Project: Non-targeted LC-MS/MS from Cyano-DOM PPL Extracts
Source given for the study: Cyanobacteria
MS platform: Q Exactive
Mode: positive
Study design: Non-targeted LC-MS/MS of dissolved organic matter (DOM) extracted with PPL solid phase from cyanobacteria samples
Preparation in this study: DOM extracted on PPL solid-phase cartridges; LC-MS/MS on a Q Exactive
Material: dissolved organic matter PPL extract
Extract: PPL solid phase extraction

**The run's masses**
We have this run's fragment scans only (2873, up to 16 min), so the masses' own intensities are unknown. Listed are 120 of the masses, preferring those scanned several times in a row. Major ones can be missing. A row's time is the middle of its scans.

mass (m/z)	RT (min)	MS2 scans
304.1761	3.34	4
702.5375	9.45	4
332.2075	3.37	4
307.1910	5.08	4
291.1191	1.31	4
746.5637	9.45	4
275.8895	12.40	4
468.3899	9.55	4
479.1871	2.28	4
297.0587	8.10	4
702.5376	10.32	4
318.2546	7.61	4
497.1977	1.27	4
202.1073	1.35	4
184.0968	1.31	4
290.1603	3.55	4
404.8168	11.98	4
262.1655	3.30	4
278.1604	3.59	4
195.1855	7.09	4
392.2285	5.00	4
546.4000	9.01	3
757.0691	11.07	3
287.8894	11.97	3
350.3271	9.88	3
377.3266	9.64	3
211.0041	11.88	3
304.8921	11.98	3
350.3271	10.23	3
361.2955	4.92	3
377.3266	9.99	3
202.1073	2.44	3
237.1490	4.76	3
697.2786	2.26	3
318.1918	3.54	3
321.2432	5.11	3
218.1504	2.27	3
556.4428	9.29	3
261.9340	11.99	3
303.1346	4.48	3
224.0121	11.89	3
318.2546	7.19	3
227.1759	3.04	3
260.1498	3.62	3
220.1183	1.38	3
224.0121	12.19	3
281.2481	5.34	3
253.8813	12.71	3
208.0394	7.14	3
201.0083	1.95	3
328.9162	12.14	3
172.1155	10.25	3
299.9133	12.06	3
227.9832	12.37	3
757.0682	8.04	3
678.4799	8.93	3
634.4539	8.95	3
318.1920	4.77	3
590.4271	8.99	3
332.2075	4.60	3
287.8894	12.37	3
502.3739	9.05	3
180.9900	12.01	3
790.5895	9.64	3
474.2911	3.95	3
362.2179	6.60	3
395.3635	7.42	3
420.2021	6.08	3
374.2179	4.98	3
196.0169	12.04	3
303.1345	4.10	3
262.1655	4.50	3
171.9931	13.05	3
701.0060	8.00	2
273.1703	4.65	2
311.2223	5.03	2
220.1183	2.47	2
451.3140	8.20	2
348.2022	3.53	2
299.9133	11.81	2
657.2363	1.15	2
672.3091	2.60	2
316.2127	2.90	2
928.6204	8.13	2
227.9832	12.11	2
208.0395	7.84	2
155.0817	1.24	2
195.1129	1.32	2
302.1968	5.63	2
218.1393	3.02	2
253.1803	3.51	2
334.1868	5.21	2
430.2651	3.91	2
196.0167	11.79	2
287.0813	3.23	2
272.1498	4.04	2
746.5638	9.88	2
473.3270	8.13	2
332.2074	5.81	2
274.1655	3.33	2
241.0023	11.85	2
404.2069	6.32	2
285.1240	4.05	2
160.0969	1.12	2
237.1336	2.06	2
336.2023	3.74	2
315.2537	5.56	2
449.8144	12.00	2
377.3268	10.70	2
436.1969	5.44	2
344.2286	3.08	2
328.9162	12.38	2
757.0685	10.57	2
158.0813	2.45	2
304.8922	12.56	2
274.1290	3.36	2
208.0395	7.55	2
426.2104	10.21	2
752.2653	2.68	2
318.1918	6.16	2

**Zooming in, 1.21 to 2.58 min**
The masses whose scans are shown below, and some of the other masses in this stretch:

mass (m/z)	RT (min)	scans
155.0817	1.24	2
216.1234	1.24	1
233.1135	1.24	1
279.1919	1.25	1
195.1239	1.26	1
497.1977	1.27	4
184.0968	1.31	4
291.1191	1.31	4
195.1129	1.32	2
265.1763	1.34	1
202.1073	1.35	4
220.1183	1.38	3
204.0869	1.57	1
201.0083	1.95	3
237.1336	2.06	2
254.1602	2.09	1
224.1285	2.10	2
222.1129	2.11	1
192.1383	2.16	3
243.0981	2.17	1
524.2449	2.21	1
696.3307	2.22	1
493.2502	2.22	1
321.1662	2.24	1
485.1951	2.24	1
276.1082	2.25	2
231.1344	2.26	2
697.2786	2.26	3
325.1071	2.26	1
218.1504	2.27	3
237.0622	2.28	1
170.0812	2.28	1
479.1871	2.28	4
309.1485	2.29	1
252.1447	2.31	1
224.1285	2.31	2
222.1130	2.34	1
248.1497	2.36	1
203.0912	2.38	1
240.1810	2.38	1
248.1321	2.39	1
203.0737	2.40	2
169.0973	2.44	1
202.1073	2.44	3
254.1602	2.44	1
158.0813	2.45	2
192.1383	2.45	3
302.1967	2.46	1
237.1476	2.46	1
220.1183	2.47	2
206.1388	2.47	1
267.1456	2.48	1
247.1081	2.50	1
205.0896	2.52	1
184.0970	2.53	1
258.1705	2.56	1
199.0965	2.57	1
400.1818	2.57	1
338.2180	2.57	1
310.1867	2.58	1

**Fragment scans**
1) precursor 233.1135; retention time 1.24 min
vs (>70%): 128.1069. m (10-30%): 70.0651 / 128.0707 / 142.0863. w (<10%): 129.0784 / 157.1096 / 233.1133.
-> Tentative composition C9H17N2O5+.
Possible structures for C9H16N2O5 [M+H]+ (probability):
- 0.10 4-nitrooxybutyl (2S)-pyrrolidine-2-carboxylate, O=C(OCCCCO[N+](=O)[O-])C1CCCN1
- 0.90 other
Peak formulas, by exact mass:
- 70.0651 = C4H8N+
- 128.0707 = C6H10NO2+
- 128.1069 = C7H14NO+
- 142.0863 = C7H12NO2+ (C2H5NO3 lost)
- 233.1133 = precursor

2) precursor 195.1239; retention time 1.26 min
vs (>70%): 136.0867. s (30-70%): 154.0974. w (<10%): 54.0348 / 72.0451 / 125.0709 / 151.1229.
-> Ion formula C9H15N4O+; adduct and structure open.
Peak formulas, by exact mass:
- 54.0348 = C3H4N+
- 136.0867 = C7H10N3+ (C2H5NO lost)
- 154.0974 = C7H12N3O+ (C2H3N lost)

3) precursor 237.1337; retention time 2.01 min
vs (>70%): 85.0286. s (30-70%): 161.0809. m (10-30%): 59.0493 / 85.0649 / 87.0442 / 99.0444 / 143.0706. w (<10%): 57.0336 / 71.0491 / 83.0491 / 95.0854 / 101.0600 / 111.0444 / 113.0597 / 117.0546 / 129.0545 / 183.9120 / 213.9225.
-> Likely formula C10H20O6 ([M+H]+, ion C10H21O6+). Class: Organooxygen compounds.
Peak formulas, by exact mass:
- 57.0336 = C3H5O+
- 59.0493 = C3H7O+
- 71.0491 = C4H7O+
- 83.0491 = C5H7O+
- 85.0286 = C4H5O2+
- 85.0649 = C5H9O+
- 87.0442 = C4H7O2+
- 99.0444 = C5H7O2+
- 101.0600 = C5H9O2+
- 111.0444 = C6H7O2+
- 117.0546 = C5H9O3+
- 129.0545 = C6H9O3+
- 143.0706 = C7H11O3+
- 161.0809 = C7H13O4+ (C3H8O2 lost)

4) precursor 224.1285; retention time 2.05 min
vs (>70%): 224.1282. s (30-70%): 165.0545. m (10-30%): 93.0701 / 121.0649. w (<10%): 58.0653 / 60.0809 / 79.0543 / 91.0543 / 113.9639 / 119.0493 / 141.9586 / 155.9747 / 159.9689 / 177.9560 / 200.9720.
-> Ion formula C12H18NO3+; adduct and structure open.
Peak formulas, by exact mass:
- 58.0653 = C3H8N+
- 60.0809 = C3H10N+
- 79.0543 = C6H7+
- 91.0543 = C7H7+
- 93.0701 = C7H9+
- 119.0493 = C8H7O+
- 121.0649 = C8H9O+
- 165.0545 = C9H9O3+ (C3H9N lost)
- 224.1282 = precursor

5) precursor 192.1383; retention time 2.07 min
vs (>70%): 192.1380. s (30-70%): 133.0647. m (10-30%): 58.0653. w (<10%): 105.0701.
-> Ion formula C12H18NO+; adduct and structure open.
Peak formulas, by exact mass:
- 58.0653 = C3H8N+
- 105.0701 = C8H9+ (C4H9NO lost)
- 133.0647 = C9H9O+ (C3H9N lost)
- 192.1380 = precursor

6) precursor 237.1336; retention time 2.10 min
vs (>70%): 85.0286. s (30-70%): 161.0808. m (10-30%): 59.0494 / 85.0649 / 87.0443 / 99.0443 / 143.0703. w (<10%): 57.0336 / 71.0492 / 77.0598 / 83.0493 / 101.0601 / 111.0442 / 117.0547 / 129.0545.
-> Likely formula C10H20O6 ([M+H]+, ion C10H21O6+). Class: Organooxygen compounds.
Peak formulas, by exact mass:
- 57.0336 = C3H5O+
- 59.0494 = C3H7O+
- 71.0492 = C4H7O+
- 77.0598 = C3H9O2+
- 83.0493 = C5H7O+
- 85.0286 = C4H5O2+
- 85.0649 = C5H9O+
- 87.0443 = C4H7O2+
- 99.0443 = C5H7O2+
- 111.0442 = C6H7O2+
- 117.0547 = C5H9O3+
- 129.0545 = C6H9O3+
- 143.0703 = C7H11O3+
- 161.0808 = C7H13O4+ (C3H8O2 lost)

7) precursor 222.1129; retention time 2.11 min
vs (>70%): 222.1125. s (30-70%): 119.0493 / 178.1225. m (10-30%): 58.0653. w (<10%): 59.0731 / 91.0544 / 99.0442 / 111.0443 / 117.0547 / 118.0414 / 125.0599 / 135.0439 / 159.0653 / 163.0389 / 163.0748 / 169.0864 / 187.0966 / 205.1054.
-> Ion formula C12H16NO3+; adduct and structure open.
Possible structures for C12H16NO3 [M]+ (probability):
- 0.09 C[N+](C)(C)CC(=O)c1ccc(C(=O)O)cc1 (in silico)
- 0.07 C[N+](C)(C)C(C(=O)O)C(=O)c1ccccc1 (in silico)
- 0.84 other
Peak formulas, by exact mass:
- 58.0653 = C3H8N+
- 91.0544 = C7H7+
- 99.0442 = C5H7O2+
- 117.0547 = C5H9O3+
- 119.0493 = C8H7O+
- 135.0439 = C8H7O2+ (C4H9NO lost)
- 163.0389 = C9H7O3+ (C3H9N lost)
- 163.0748 = C10H11O2+ (C2H5NO lost)
- 178.1225 = C11H16NO+ (CO2 lost)
- 222.1125 = precursor

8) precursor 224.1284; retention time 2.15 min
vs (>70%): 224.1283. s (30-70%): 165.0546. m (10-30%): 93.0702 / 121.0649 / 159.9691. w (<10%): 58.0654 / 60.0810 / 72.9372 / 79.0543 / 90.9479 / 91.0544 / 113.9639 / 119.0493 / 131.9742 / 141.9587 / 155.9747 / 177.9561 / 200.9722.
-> Ion formula C12H18NO3+; adduct and structure open.
Peak formulas, by exact mass:
- 58.0654 = C3H8N+
- 60.0810 = C3H10N+
- 79.0543 = C6H7+
- 91.0544 = C7H7+
- 93.0702 = C7H9+
- 119.0493 = C8H7O+
- 121.0649 = C8H9O+
- 165.0546 = C9H9O3+ (C3H9N lost)
- 224.1283 = precursor

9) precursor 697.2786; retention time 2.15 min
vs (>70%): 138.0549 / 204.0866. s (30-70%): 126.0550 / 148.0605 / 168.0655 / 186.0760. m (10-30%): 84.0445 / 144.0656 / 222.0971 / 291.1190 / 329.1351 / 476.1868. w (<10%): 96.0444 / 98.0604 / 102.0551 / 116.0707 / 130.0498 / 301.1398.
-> Likely formula C27H44N4O17 ([M+H]+, ion C27H45N4O17+).
Possible structures for C27H44N4O17 [M+H]+ (probability):
- 0.36 (NAG)(NAM)-Ae, CC(=O)NC1C(OC2C(CO)OC(O)C(NC(C)=O)C2OC(C)C(=O)NC(C)C(=O)NC(CCC(=O)O)C(=O)O)OC(CO)C(O)C1O
- 0.64 other
Peak formulas, by exact mass:
- 84.0445 = C4H6NO+
- 98.0604 = C5H8NO+
- 102.0551 = C4H8NO2+
- 116.0707 = C5H10NO2+
- 126.0550 = C6H8NO2+
- 130.0498 = C5H8NO3+
- 138.0549 = C7H8NO2+
- 144.0656 = C6H10NO3+
- 148.0605 = C5H10NO4+
- 168.0655 = C8H10NO3+
- 186.0760 = C8H12NO4+
- 204.0866 = C8H14NO5+
- 222.0971 = C8H16NO6+
- 291.1190 = C11H19N2O7+
- 301.1398 = C13H21N2O6+
- 329.1351 = C14H21N2O7+
- 476.1868 = C19H30N3O11+

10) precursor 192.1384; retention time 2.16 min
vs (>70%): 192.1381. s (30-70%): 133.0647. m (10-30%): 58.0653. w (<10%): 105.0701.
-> Ion formula C12H18NO+; adduct and structure open.
Peak formulas, by exact mass:
- 58.0653 = C3H8N+
- 105.0701 = C8H9+ (C4H9NO lost)
- 133.0647 = C9H9O+ (C3H9N lost)
- 192.1381 = precursor

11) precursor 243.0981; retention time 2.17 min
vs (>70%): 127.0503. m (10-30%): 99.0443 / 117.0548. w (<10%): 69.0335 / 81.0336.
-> [M+H]+ of Thymidine (C10H14N2O5); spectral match. Cc1cn(C2CC(O)C(CO)O2)c(=O)nc1O.
Peak formulas, by exact mass:
- 69.0335 = C4H5O+
- 81.0336 = C5H5O+
- 99.0443 = C5H7O2+
- 117.0548 = C5H9O3+ (*C1CC(O)C(CO)O1)
- 127.0503 = C5H7N2O2+ (*n1cc(C)c(O)nc1=O)

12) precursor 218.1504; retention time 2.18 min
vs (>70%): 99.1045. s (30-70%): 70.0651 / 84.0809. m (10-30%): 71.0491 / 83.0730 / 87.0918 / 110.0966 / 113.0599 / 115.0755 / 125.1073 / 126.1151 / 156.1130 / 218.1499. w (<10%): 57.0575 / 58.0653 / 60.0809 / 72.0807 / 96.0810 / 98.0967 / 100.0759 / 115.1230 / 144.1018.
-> Tentative composition C9H20N3O3+.
Peak formulas, by exact mass:
- 58.0653 = C3H8N+
- 60.0809 = C3H10N+
- 70.0651 = C4H8N+
- 71.0491 = C4H7O+
- 72.0807 = C4H10N+
- 84.0809 = C5H10N+
- 87.0918 = C4H11N2+
- 96.0810 = C6H10N+
- 98.0967 = C6H12N+
- 100.0759 = C5H10NO+
- 110.0966 = C7H12N+
- 113.0599 = C6H9O2+
- 115.0755 = C6H11O2+
- 115.1230 = C6H15N2+
- 125.1073 = C7H13N2+ (C2H7NO3 lost)
- 144.1018 = C7H14NO2+ (C2H6N2O lost)
- 156.1130 = C7H14N3O+ (C2H6O2 lost)
- 218.1499 = precursor

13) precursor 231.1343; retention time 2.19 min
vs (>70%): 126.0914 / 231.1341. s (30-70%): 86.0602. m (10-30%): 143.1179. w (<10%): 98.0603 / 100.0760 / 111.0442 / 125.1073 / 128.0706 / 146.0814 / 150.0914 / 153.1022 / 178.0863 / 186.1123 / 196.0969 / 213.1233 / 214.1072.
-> Ion formula C10H19N2O4+; adduct and structure open.
Peak formulas, by exact mass:
- 86.0602 = C4H8NO+
- 98.0603 = C5H8NO+
- 126.0914 = C7H12NO+
- 128.0706 = C6H10NO2+
- 143.1179 = C7H15N2O+ (C3H4O3 lost)
- 146.0814 = C6H12NO3+ (C4H7NO lost)
- 150.0914 = C9H12NO+
- 153.1022 = C8H13N2O+ (C2H6O3 lost)
- 178.0863 = C10H12NO2+ (2 H2O + NH3 lost)
- 186.1123 = C9H16NO3+ (CH3NO lost)
- 196.0969 = C10H14NO3+ (H2O + NH3 lost)
- 213.1233 = C10H17N2O3+ (H2O lost)
- 214.1072 = C10H16NO4+ (NH3 lost)
- 231.1341 = precursor

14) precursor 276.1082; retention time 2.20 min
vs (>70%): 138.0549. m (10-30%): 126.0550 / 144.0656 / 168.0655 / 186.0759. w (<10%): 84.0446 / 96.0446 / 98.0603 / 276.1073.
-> Ion formula C11H18NO7+; adduct and structure open. Class: Organooxygen compounds.
Peak formulas, by exact mass:
- 96.0446 = C5H6NO+
- 98.0603 = C5H8NO+
- 126.0550 = C6H8NO2+
- 138.0549 = C7H8NO2+
- 144.0656 = C6H10NO3+
- 168.0655 = C8H10NO3+
- 186.0759 = C8H12NO4+ (C3H6O3 lost)
- 276.1073 = precursor

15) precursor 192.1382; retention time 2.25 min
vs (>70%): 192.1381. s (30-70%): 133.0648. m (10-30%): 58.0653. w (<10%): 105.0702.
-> Ion formula C12H18NO+; adduct and structure open.
Peak formulas, by exact mass:
- 58.0653 = C3H8N+
- 105.0702 = C8H9+ (C4H9NO lost)
- 133.0648 = C9H9O+ (C3H9N lost)
- 192.1381 = precursor

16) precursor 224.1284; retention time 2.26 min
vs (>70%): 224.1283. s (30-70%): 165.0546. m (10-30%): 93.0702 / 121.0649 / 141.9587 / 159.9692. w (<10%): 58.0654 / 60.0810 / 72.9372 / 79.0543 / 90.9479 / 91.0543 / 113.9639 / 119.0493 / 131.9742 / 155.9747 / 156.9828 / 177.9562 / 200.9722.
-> Ion formula C12H18NO3+; adduct and structure open.
Peak formulas, by exact mass:
- 58.0654 = C3H8N+
- 60.0810 = C3H10N+
- 79.0543 = C6H7+
- 91.0543 = C7H7+
- 93.0702 = C7H9+
- 119.0493 = C8H7O+
- 121.0649 = C8H9O+
- 165.0546 = C9H9O3+ (C3H9N lost)
- 224.1283 = precursor

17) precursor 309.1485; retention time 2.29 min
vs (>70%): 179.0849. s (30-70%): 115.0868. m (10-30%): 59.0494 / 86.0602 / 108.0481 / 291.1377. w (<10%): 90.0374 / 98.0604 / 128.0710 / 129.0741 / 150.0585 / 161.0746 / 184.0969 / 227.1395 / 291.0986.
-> Likely formula C12H24N2O5S ([M+H]+, ion C12H25N2O5S+). Class: Carboxylic acids and derivatives.
Peak formulas, by exact mass:
- 59.0494 = C3H7O+
- 86.0602 = C4H8NO+
- 90.0374 = C3H8NS+
- 98.0604 = C5H8NO+
- 108.0481 = C3H10NOS+
- 115.0868 = C5H11N2O+
- 161.0746 = C6H13N2OS+
- 179.0849 = C6H15N2O2S+
- 227.1395 = C11H19N2O3+
- 291.1377 = C12H23N2O4S+ (H2O lost)

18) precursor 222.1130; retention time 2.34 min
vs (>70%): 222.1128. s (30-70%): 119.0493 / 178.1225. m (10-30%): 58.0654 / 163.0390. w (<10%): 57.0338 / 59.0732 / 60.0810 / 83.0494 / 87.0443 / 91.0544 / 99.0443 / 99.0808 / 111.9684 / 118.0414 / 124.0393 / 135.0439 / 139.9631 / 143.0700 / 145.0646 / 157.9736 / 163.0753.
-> Ion formula C12H16NO3+; adduct and structure open.
Possible structures for C12H16NO3 [M]+ (probability):
- 0.09 C[N+](C)(C)CC(=O)c1ccc(C(=O)O)cc1 (in silico)
- 0.07 C[N+](C)(C)C(C(=O)O)C(=O)c1ccccc1 (in silico)
- 0.84 other
Peak formulas, by exact mass:
- 57.0338 = C3H5O+
- 58.0654 = C3H8N+
- 60.0810 = C3H10N+
- 91.0544 = C7H7+
- 99.0443 = C5H7O2+
- 99.0808 = C6H11O+
- 119.0493 = C8H7O+
- 124.0393 = C6H6NO2+ (C6H10O lost)
- 135.0439 = C8H7O2+ (C4H9NO lost)
- 143.0700 = C7H11O3+ (C5H5N lost)
- 163.0390 = C9H7O3+ (C3H9N lost)
- 163.0753 = C10H11O2+ (C2H5NO lost)
- 178.1225 = C11H16NO+ (CO2 lost)
- 222.1128 = precursor

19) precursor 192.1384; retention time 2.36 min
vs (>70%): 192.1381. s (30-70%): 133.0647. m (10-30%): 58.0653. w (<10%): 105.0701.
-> Ion formula C12H18NO+; adduct and structure open.
Peak formulas, by exact mass:
- 58.0653 = C3H8N+
- 105.0701 = C8H9+ (C4H9NO lost)
- 133.0647 = C9H9O+ (C3H9N lost)
- 192.1381 = precursor

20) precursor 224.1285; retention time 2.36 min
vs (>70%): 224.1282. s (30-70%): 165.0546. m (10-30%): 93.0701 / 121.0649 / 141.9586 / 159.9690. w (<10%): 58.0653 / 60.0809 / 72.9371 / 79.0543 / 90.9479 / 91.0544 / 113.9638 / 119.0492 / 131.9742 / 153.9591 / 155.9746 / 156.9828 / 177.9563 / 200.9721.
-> Ion formula C12H18NO3+; adduct and structure open.
Peak formulas, by exact mass:
- 58.0653 = C3H8N+
- 60.0809 = C3H10N+
- 79.0543 = C6H7+
- 91.0544 = C7H7+
- 93.0701 = C7H9+
- 119.0492 = C8H7O+
- 121.0649 = C8H9O+
- 165.0546 = C9H9O3+ (C3H9N lost)
- 224.1282 = precursor

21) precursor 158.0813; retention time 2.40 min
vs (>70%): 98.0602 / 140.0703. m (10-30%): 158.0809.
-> Likely formula C7H11NO3 ([M+H]+, ion C7H12NO3+).
Possible structures for C7H11NO3 [M+H]+ (probability):
- 0.37 (1-methyl-5-oxopyrrolidin-2-yl) acetate, CC(=O)OC1CCC(=O)N1C
- 0.11 2-oxo-1-pyrrolidinepropionate, O=C(O)CCN1CCCC1=O
- 0.52 other
Peak formulas, by exact mass:
- 98.0602 = C5H8NO+ (C2H4O2 lost)
- 140.0703 = C7H10NO2+ (H2O lost)
- 158.0809 = precursor

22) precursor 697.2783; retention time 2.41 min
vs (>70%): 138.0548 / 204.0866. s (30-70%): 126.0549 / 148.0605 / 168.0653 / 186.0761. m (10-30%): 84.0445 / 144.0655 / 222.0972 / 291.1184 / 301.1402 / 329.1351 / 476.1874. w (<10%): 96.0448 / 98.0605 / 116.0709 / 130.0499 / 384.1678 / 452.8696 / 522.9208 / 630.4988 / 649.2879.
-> Likely formula C27H44N4O17 ([M+H]+, ion C27H45N4O17+).
Possible structures for C27H44N4O17 [M+H]+ (probability):
- 0.36 (NAG)(NAM)-Ae, CC(=O)NC1C(OC2C(CO)OC(O)C(NC(C)=O)C2OC(C)C(=O)NC(C)C(=O)NC(CCC(=O)O)C(=O)O)OC(CO)C(O)C1O
- 0.64 other
Peak formulas, by exact mass:
- 84.0445 = C4H6NO+
- 96.0448 = C5H6NO+
- 116.0709 = C5H10NO2+
- 126.0549 = C6H8NO2+
- 138.0548 = C7H8NO2+
- 144.0655 = C6H10NO3+
- 148.0605 = C5H10NO4+
- 168.0653 = C8H10NO3+
- 186.0761 = C8H12NO4+
- 204.0866 = C8H14NO5+
- 222.0972 = C8H16NO6+
- 301.1402 = C13H21N2O6+
- 329.1351 = C14H21N2O7+
- 476.1874 = C19H30N3O11+

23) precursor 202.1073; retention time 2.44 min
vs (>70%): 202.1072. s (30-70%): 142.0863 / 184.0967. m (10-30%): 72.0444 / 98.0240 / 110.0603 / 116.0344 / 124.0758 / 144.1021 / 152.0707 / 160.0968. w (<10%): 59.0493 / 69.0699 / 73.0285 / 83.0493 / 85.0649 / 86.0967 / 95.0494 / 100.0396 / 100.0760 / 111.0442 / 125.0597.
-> Ion formula C9H16NO4+; adduct and structure open. Class: Organooxygen compounds.
Peak formulas, by exact mass:
- 59.0493 = C3H7O+
- 69.0699 = C5H9+
- 72.0444 = C3H6NO+
- 73.0285 = C3H5O2+
- 83.0493 = C5H7O+
- 85.0649 = C5H9O+
- 86.0967 = C5H12N+
- 95.0494 = C6H7O+
- 98.0240 = C4H4NO2+
- 100.0396 = C4H6NO2+
- 100.0760 = C5H10NO+
- 110.0603 = C6H8NO+ (C3H8O3 lost)
- 111.0442 = C6H7O2+ (C3H9NO2 lost)
- 116.0344 = C4H6NO3+ (C5H10O lost)
- 124.0758 = C7H10NO+ (C2H6O3 lost)
- 125.0597 = C7H9O2+ (C2H7NO2 lost)
- 142.0863 = C7H12NO2+ (C2H4O2 lost)
- 144.1021 = C7H14NO2+ (C2H2O2 lost)
- 152.0707 = C8H10NO2+
- 160.0968 = C7H14NO3+ (C2H2O lost)
- 184.0967 = C9H14NO3+ (H2O lost)
- 202.1072 = precursor

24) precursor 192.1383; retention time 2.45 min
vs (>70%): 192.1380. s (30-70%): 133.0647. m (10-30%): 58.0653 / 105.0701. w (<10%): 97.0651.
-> Ion formula C12H18NO+; adduct and structure open.
Possible structures for C12H18NO [M]+ (probability):
- 0.40 (4-acetylphenyl)methyl-trimethylazanium, CC(=O)c1ccc(C[N+](C)(C)C)cc1
- 0.04 trimethyl-(2-oxo-1-phenylpropyl)azanium, CC(=O)C(c1ccccc1)[N+](C)(C)C
- 0.56 other
Peak formulas, by exact mass:
- 58.0653 = C3H8N+
- 97.0651 = C6H9O+ (C6H9N lost)
- 105.0701 = C8H9+ (C4H9NO lost)
- 133.0647 = C9H9O+ (C3H9N lost)
- 192.1380 = precursor

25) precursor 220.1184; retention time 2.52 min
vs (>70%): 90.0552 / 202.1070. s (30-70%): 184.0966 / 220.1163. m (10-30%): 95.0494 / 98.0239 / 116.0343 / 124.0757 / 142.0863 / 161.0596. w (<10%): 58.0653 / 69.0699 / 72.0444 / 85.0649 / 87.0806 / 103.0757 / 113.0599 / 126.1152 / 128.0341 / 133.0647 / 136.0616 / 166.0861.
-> C9H17NO5, seen as [M+H]+. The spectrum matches pantothenic acid, CC(C)(CO)C(O)C(=O)NCCC(=O)O (MSI level 2). Belongs to Organooxygen compounds.
Peak formulas, by exact mass:
- 69.0699 = C5H9+
- 72.0444 = C3H6NO+
- 85.0649 = C5H9O+
- 87.0806 = C5H11O+
- 90.0552 = C3H8NO2+
- 95.0494 = C6H7O+
- 98.0239 = C4H4NO2+
- 103.0757 = C5H11O2+ (*C(O)C(C)(C)CO)
- 113.0599 = C6H9O2+
- 116.0343 = C4H6NO3+ (*C(=O)NCCC(=O)O)
- 124.0757 = C7H10NO+
- 142.0863 = C7H12NO2+ (C2H6O3 lost)
- 184.0966 = C9H14NO3+ (2 H2O lost)
- 202.1070 = C9H16NO4+ (H2O lost)
- 220.1163 = precursor

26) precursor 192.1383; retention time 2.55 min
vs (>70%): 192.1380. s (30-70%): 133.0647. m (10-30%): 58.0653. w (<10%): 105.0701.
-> Ion formula C12H18NO+; adduct and structure open.
Peak formulas, by exact mass:
- 58.0653 = C3H8N+
- 105.0701 = C8H9+ (C4H9NO lost)
- 133.0647 = C9H9O+ (C3H9N lost)
- 192.1380 = precursor

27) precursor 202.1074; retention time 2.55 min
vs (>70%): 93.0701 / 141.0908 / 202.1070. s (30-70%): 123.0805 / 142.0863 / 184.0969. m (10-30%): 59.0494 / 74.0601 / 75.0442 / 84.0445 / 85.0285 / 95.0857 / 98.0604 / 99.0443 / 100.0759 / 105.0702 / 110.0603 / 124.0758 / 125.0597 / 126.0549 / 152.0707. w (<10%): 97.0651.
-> Ion formula C9H16NO4+; adduct and structure open.
Peak formulas, by exact mass:
- 59.0494 = C3H7O+
- 74.0601 = C3H8NO+
- 75.0442 = C3H7O2+
- 84.0445 = C4H6NO+
- 85.0285 = C4H5O2+
- 93.0701 = C7H9+
- 95.0857 = C7H11+
- 97.0651 = C6H9O+
- 98.0604 = C5H8NO+
- 99.0443 = C5H7O2+
- 100.0759 = C5H10NO+
- 105.0702 = C8H9+
- 110.0603 = C6H8NO+ (C3H8O3 lost)
- 123.0805 = C8H11O+ (CH5NO3 lost)
- 124.0758 = C7H10NO+ (C2H6O3 lost)
- 125.0597 = C7H9O2+ (C2H7NO2 lost)
- 126.0549 = C6H8NO2+ (C3H8O2 lost)
- 141.0908 = C8H13O2+ (CH3NO2 lost)
- 142.0863 = C7H12NO2+ (C2H4O2 lost)
- 152.0707 = C8H10NO2+
- 184.0969 = C9H14NO3+ (H2O lost)
- 202.1070 = precursor

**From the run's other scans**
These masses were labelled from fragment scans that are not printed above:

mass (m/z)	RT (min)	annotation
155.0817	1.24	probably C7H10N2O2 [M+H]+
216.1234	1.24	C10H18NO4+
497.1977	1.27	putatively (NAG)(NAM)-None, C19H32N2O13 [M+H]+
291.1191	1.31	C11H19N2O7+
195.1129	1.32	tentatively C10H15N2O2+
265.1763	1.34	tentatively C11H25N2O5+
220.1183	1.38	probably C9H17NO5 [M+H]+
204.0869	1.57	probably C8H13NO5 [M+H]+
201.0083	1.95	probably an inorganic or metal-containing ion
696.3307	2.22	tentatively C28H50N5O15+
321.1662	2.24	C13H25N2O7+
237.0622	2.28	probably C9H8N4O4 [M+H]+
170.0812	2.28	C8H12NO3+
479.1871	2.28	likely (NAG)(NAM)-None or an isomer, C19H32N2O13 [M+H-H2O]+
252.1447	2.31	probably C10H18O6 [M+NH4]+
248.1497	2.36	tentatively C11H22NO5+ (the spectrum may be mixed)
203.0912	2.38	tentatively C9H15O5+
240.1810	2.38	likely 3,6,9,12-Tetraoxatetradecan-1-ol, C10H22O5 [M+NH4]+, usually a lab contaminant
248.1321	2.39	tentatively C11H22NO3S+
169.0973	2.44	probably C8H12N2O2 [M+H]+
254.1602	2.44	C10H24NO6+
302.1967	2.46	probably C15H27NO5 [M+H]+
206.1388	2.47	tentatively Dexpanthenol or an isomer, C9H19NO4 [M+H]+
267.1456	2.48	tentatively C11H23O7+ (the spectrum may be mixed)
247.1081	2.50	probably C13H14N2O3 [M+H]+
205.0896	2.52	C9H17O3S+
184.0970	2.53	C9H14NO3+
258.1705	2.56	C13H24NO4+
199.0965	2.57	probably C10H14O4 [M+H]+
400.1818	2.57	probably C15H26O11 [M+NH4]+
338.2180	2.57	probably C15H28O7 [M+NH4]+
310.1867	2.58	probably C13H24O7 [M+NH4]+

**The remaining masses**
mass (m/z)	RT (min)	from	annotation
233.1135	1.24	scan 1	tentatively C9H17N2O5+
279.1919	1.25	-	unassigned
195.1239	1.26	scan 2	C9H15N4O+
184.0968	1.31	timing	probably [M+H-2H2O]+ of the molecule that gives 220.1183 (C9H17NO5)
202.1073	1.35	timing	probably [M+H-H2O]+ of the molecule that gives 220.1183 (C9H17NO5)
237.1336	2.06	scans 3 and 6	probably C10H20O6 [M+H]+
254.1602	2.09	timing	probably [M+NH4]+ of the molecule that gives 237.1336 (C10H20O6)
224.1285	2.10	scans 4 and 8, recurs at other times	C12H18NO3+ (perhaps background, or a peak's tail)
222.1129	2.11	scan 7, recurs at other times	C12H16NO3+ (perhaps background, or a peak's tail)
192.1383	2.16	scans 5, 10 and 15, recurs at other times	C12H18NO+ (perhaps background, or a peak's tail)
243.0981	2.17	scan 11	putatively Thymidine, C10H14N2O5 [M+H]+
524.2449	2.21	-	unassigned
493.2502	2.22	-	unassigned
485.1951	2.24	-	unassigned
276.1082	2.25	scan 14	C11H18NO7+
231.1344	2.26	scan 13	C10H19N2O4+
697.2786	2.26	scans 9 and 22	probably C27H44N4O17 [M+H]+
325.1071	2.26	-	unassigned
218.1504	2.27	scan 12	tentatively C9H20N3O3+
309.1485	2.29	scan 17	probably C12H24N2O5S [M+H]+
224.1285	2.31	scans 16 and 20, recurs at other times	C12H18NO3+ (perhaps background, or a peak's tail)
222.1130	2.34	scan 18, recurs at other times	C12H16NO3+ (perhaps background, or a peak's tail)
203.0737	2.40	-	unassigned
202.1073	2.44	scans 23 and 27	C9H16NO4+
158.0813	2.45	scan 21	probably C7H11NO3 [M+H]+
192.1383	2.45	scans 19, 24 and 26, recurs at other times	C12H18NO+ (perhaps background, or a peak's tail)
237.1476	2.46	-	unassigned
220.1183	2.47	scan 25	putatively pantothenic acid, C9H17NO5 [M+H]+

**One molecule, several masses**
- At 1.38 min, 3 masses probably come from one molecule, C9H17NO5: 220.1183 [M+H]+, 202.1073 [M+H-H2O]+ and 184.0968 [M+H-2H2O]+.
- At 2.06 min, 2 masses probably come from one molecule, C10H20O6: 237.1336 [M+H]+ and 254.1602 [M+NH4]+.